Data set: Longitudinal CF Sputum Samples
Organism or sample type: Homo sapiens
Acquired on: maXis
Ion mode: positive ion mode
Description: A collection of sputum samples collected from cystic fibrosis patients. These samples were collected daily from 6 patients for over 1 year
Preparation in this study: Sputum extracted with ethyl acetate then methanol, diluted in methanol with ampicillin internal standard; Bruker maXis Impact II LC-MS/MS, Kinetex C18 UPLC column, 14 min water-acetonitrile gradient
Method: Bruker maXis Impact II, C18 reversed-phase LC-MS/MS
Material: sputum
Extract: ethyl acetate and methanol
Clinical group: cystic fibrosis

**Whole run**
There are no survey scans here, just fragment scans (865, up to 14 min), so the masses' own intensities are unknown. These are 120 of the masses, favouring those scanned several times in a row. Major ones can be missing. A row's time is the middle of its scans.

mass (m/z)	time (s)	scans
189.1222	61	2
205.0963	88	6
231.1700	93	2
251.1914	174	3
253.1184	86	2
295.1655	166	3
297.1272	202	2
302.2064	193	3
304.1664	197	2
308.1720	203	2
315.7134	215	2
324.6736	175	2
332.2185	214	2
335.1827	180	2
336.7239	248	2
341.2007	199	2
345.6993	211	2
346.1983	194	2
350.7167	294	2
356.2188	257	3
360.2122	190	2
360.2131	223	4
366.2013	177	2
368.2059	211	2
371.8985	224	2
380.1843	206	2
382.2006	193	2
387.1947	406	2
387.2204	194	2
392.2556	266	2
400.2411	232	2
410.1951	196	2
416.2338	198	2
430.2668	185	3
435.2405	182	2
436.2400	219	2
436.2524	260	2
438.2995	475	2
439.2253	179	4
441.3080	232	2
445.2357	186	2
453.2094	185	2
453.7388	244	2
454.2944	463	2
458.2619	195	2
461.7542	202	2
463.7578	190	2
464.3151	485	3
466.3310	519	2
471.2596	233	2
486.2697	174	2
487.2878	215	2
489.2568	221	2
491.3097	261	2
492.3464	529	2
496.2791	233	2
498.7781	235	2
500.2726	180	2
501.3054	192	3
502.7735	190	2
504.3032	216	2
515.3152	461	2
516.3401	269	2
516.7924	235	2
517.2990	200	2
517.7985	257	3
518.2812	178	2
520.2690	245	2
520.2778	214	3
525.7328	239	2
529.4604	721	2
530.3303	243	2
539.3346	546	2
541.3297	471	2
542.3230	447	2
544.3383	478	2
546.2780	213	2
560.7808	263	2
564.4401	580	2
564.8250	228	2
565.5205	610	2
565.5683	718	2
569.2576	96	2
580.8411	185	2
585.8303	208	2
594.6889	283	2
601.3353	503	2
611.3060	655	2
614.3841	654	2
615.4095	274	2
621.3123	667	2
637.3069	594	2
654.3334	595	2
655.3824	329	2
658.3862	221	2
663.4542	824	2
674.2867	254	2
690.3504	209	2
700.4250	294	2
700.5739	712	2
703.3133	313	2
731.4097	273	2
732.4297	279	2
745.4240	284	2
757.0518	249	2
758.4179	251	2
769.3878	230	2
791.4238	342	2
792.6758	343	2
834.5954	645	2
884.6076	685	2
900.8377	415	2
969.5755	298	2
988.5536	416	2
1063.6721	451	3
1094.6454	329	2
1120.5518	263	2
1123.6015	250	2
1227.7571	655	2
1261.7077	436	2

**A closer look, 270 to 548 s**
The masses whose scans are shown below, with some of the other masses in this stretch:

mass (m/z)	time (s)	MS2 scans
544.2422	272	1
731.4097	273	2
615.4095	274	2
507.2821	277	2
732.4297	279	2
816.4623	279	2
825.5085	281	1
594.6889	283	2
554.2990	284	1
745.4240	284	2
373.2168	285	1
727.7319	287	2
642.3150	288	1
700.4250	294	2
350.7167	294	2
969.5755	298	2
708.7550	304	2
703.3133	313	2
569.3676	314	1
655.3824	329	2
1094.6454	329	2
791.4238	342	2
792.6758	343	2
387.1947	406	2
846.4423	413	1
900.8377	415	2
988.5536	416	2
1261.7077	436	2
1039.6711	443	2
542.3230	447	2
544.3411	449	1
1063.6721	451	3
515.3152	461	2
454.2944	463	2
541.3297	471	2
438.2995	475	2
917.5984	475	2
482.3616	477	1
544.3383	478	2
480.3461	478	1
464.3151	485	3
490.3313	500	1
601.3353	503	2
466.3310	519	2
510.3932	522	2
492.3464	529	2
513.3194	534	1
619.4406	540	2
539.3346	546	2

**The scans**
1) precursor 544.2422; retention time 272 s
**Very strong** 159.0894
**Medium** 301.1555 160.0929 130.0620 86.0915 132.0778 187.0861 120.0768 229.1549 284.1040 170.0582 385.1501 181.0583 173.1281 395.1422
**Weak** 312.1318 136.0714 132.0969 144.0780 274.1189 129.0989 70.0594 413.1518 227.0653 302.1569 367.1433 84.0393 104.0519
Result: Tentative composition C26H34N5O8+. Estimated probability 0.72.
Fragment ions: 385.1501: C19H21N4O5+; 301.1555: C17H21N2O3+; 229.1549: C11H21N2O3+; 187.0861: C11H11N2O+; 173.1281: C8H17N2O2+

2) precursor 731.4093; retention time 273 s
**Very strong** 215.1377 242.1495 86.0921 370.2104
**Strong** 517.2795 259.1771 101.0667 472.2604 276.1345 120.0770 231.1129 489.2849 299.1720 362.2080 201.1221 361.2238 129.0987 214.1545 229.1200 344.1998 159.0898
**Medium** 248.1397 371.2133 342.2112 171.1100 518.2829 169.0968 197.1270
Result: C35H55N8O9+; most likely C35H54N8O9 as [M+H]+. No structure assigned. Estimated probability 0.79.
Fragment ions: 517.2795: C29H41O8+; 361.2238: C19H29N4O3+; 344.1998: C24H26NO+; 276.1345: C14H18N3O3+; 248.1397: C13H18N3O2+; 242.1495: C11H20N3O3+; 231.1129: C13H15N2O2+; 229.1200: C11H13N6+; 215.1377: C10H19N2O3+; 214.1545: C10H20N3O2+; 197.1270: C10H17N2O2+; 169.0968: C8H13N2O2+

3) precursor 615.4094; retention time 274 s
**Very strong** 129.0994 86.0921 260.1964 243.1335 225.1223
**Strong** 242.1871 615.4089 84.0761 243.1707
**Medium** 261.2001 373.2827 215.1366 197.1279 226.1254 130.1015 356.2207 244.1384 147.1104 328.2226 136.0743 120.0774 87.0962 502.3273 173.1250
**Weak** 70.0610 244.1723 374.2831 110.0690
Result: C29H55N6O8+; most likely C29H54N6O8 as [M+H]+. No structure assigned. Estimated probability 0.95.
Fragment ions: 615.4089: C29H55N6O8+ (precursor); 502.3273: C28H44N3O5+; 328.2226: C16H30N3O4+; 260.1964: C12H26N3O3+; 243.1707: C12H23N2O3+; 225.1223: C11H17N2O3+; 197.1279: C10H17N2O2+

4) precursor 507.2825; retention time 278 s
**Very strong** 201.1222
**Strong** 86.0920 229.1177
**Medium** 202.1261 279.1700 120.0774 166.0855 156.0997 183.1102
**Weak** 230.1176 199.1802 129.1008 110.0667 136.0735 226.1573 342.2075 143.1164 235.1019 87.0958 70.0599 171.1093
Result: [M+H]+ of C25H38N4O7; a weak lead is CC(C)CC(NC(=O)C(NC(=O)C(N)CCC(=O)O)C(C)C)C(=O)NC(Cc1ccccc1)C(=O)O or something close to it. Estimated probability 0.53.
Fragment ions: 279.1700: C15H23N2O3+; 229.1177: C10H17N2O4+; 166.0855: C9H12NO2+

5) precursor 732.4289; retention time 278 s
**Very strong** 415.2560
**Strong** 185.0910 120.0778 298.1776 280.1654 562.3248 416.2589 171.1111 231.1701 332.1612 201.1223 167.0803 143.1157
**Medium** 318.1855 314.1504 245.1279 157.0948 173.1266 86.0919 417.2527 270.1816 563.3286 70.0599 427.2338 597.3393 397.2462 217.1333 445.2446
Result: C36H58N7O9+; most likely C36H57N7O9 as [M+H]+. No structure assigned. Estimated probability 0.92.
Fragment ions: 318.1855: C22H24NO+; 280.1654: C14H22N3O3+; 270.1816: C13H24N3O3+; 245.1279: C14H17N2O2+; 231.1701: C11H23N2O3+; 217.1333: C13H17N2O+; 185.0910: C8H13N2O3+; 167.0803: C8H11N2O2+

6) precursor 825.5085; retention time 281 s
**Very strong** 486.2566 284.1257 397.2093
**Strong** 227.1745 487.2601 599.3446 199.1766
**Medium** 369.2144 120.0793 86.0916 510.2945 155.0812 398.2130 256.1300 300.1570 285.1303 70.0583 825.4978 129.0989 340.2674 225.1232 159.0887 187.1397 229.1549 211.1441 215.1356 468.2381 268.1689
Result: Tentative composition C39H69N8O11+. Estimated probability 0.76.
Fragment ions: 825.4978: C39H69N8O11+ (precursor); 468.2381: C16H34N7O9+; 340.2674: C12H34N7O4+; 284.1257: C13H14N7O+; 268.1689: C18H22NO+; 229.1549: C11H21N2O3+; 227.1745: C12H23N2O2+; 225.1232: C11H17N2O3+; 211.1441: C11H19N2O2+; 155.0812: C7H11N2O2+

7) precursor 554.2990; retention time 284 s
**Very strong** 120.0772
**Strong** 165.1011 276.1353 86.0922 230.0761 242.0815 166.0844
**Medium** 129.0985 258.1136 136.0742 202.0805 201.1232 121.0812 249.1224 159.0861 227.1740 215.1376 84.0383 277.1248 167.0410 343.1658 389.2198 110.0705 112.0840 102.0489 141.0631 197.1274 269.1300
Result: Tentative composition C29H40N5O6+. Estimated probability 0.59.
Fragment ions: 343.1658: C19H23N2O4+; 258.1136: C18H14N2+•; 249.1224: C13H17N2O3+; 242.0815: C14H12NO3+; 230.0761: C8H12N3O5+; 227.1740: C12H23N2O2+; 215.1376: C10H19N2O3+; 197.1274: C10H17N2O2+; 166.0844: C7H10N4O+•; 165.1011: C9H13N2O+; 110.0705: C5H8N3+

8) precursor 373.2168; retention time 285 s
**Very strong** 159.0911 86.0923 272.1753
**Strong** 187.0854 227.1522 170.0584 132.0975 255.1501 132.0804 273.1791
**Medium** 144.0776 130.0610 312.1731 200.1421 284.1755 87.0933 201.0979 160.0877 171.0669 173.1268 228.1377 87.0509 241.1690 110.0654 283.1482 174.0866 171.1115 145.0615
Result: Fragments with one fitting formula: 174.0866 C6H12N3O3+, 159.0911 C10H11N2+, 132.0804 C9H10N+. Formula: undetermined. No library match.

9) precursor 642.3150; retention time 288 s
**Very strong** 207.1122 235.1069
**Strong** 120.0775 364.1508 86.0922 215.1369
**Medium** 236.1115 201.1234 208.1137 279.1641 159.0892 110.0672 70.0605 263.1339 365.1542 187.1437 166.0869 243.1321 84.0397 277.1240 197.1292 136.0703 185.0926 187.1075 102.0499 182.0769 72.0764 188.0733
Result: C32H44N5O9+; most likely C32H43N5O9 as [M+H]+. No structure assigned. Estimated probability 0.84.
Fragment ions: 279.1641: C10H23N4O5+; 263.1339: C9H19N4O5+; 235.1069: C12H15N2O3+; 207.1122: C11H15N2O2+; 197.1292: C10H17N2O2+; 187.1437: C9H19N2O2+; 187.1075: C8H15N2O3+; 185.0926: C8H13N2O3+; 182.0769: C4H12N3O5+

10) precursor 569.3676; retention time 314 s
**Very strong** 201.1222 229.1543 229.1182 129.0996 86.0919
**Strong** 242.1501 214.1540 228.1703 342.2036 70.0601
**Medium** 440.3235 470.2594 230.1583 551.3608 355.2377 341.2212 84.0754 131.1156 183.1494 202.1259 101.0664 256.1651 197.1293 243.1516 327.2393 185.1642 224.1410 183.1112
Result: C27H49N6O7+; most likely C27H48N6O7 as [M+H]+. No structure assigned. Estimated probability 0.71.
Fragment ions: 470.2594: C21H36N5O7+ (C6H13N lost); 440.3235: C22H42N5O4+; 327.2393: C16H31N4O3+; 256.1651: C12H22N3O3+; 242.1501: C11H20N3O3+; 229.1543: C11H21N2O3+; 228.1703: C11H22N3O2+; 214.1540: C10H20N3O2+; 185.1642: C10H21N2O+; 183.1494: C10H19N2O+

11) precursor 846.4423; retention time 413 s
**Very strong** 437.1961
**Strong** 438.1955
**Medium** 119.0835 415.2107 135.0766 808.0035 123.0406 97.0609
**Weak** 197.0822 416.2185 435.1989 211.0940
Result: Tentative composition C48H64NO12+. This ion alone may not settle the call. Estimated probability 0.76.
Fragment ions: 438.1955: C18H32NO11+; 437.1961: C26H29O6+; 415.2107: C24H31O6+

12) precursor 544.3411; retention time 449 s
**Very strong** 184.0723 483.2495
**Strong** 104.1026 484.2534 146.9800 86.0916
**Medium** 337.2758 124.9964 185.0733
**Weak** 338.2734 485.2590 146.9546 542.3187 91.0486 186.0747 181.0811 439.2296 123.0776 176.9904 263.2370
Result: Ion formula C28H51NO7P+; adduct and structure open. This scan alone may not settle the call. Some main peaks are unassigned, so the spectrum may be mixed.

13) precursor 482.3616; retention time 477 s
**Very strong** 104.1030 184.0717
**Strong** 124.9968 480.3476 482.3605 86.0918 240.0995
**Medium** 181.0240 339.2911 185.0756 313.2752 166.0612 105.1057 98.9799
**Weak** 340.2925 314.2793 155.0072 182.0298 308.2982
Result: C24H53NO6P+; most likely C24H52NO6P as [M+H]+. No structure assigned.

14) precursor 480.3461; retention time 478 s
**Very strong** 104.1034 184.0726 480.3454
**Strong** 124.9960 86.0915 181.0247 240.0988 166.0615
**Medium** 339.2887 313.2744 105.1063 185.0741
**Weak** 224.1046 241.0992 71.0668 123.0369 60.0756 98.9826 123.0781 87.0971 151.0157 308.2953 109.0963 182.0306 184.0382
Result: Ion formula C24H51NO6P+; adduct and structure open. Estimated probability 1.00.
Fragment ions: 480.3454: C24H51NO6P+ (precursor); 339.2887: C21H39O3+; 313.2744: C19H37O3+; 240.0988: C8H19NO5P+; 184.0726: C5H15NO4P+; 181.0247: C5H10O5P+; 166.0615: C5H13NO3P+

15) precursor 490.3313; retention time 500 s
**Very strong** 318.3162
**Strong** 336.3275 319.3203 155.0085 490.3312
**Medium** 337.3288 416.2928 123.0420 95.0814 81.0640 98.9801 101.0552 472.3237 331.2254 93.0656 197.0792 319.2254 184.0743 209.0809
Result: A weak lead: LPE O-20:3, C25H48NO6P, [M+H]+. This scan alone may not settle the call. Estimated probability 0.68.
Fragment ions: 490.3312: C25H49NO6P+ (precursor); 416.2928: C22H43NO4P+ (C3H6O2 lost); 318.3162: C22H40N+

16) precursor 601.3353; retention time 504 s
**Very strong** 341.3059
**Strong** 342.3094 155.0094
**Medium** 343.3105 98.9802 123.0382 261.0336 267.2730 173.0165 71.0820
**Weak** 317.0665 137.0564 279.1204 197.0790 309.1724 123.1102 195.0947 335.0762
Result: A weak lead: LPI 18:0, C27H53O12P, [M+H]+. This ion alone may not settle the call. Estimated probability 0.59.
Fragment ions: 341.3059: C21H41O3+; 155.0094: C3H8O5P+

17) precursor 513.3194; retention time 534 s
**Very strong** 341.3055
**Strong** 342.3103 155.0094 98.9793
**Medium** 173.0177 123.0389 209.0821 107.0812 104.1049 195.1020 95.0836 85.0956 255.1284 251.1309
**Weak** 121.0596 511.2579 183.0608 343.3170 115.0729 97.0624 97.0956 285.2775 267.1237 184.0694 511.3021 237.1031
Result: Likely the lipid LPG 18:0 (C24H49O9P, [M+H]+). This scan alone may not settle the call. Estimated probability 0.73.
Fragment ions: 341.3055: C21H41O3+; 195.1020: C11H15O3+; 155.0094: C3H8O5P+

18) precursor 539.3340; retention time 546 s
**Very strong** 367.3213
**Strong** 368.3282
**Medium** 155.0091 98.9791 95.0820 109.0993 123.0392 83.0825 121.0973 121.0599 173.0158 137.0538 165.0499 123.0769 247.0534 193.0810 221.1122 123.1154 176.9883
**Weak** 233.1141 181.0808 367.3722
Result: A weak lead: LPG 20:1, C26H51O9P, [M+H]+. Estimated probability 0.69.
Fragment ions: 367.3213: C23H43O3+; 155.0091: C3H8O5P+

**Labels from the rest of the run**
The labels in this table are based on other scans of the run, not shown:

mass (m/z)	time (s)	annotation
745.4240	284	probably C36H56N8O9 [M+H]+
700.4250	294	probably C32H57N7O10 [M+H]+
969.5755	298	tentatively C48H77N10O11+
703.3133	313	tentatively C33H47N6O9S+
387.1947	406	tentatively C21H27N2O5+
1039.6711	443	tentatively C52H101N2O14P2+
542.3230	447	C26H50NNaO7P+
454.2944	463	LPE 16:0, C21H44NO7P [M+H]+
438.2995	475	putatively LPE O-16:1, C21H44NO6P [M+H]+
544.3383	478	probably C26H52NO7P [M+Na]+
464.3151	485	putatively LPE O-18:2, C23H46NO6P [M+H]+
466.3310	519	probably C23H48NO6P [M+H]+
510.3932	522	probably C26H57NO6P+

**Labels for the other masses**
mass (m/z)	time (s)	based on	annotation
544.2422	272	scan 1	tentatively C26H34N5O8+
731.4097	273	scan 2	probably C35H54N8O9 [M+H]+
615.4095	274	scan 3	probably C29H54N6O8 [M+H]+
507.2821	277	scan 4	tentatively CC(C)CC(NC(=O)C(NC(=O)C(N)CCC(=O)O)C(C)C)C(=O)NC(Cc1ccccc1)C(=O)O or an isomer, C25H38N4O7 [M+H]+
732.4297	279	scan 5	probably C36H57N7O9 [M+H]+
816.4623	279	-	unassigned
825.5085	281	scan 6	tentatively C39H69N8O11+
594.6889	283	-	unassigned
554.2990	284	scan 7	tentatively C29H40N5O6+
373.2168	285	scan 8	unassigned
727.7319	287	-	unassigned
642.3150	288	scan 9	probably C32H43N5O9 [M+H]+
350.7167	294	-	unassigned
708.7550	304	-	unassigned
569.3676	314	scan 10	probably C27H48N6O7 [M+H]+
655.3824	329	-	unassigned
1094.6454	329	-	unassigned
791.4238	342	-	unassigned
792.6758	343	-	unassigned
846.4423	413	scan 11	tentatively C48H64NO12+
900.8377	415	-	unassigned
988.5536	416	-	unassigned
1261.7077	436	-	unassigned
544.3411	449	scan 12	probably C28H51NO7P+ (the spectrum may be mixed)
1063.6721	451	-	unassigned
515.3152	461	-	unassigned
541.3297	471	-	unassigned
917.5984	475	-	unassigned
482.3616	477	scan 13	probably C24H52NO6P [M+H]+
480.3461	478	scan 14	C24H51NO6P+
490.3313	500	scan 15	tentatively LPE O-20:3, C25H48NO6P [M+H]+
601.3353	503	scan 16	tentatively LPI 18:0, C27H53O12P [M+H]+
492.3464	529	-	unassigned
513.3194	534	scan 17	likely LPG 18:0, C24H49O9P [M+H]+
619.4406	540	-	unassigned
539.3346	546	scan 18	tentatively LPG 20:1, C26H51O9P [M+H]+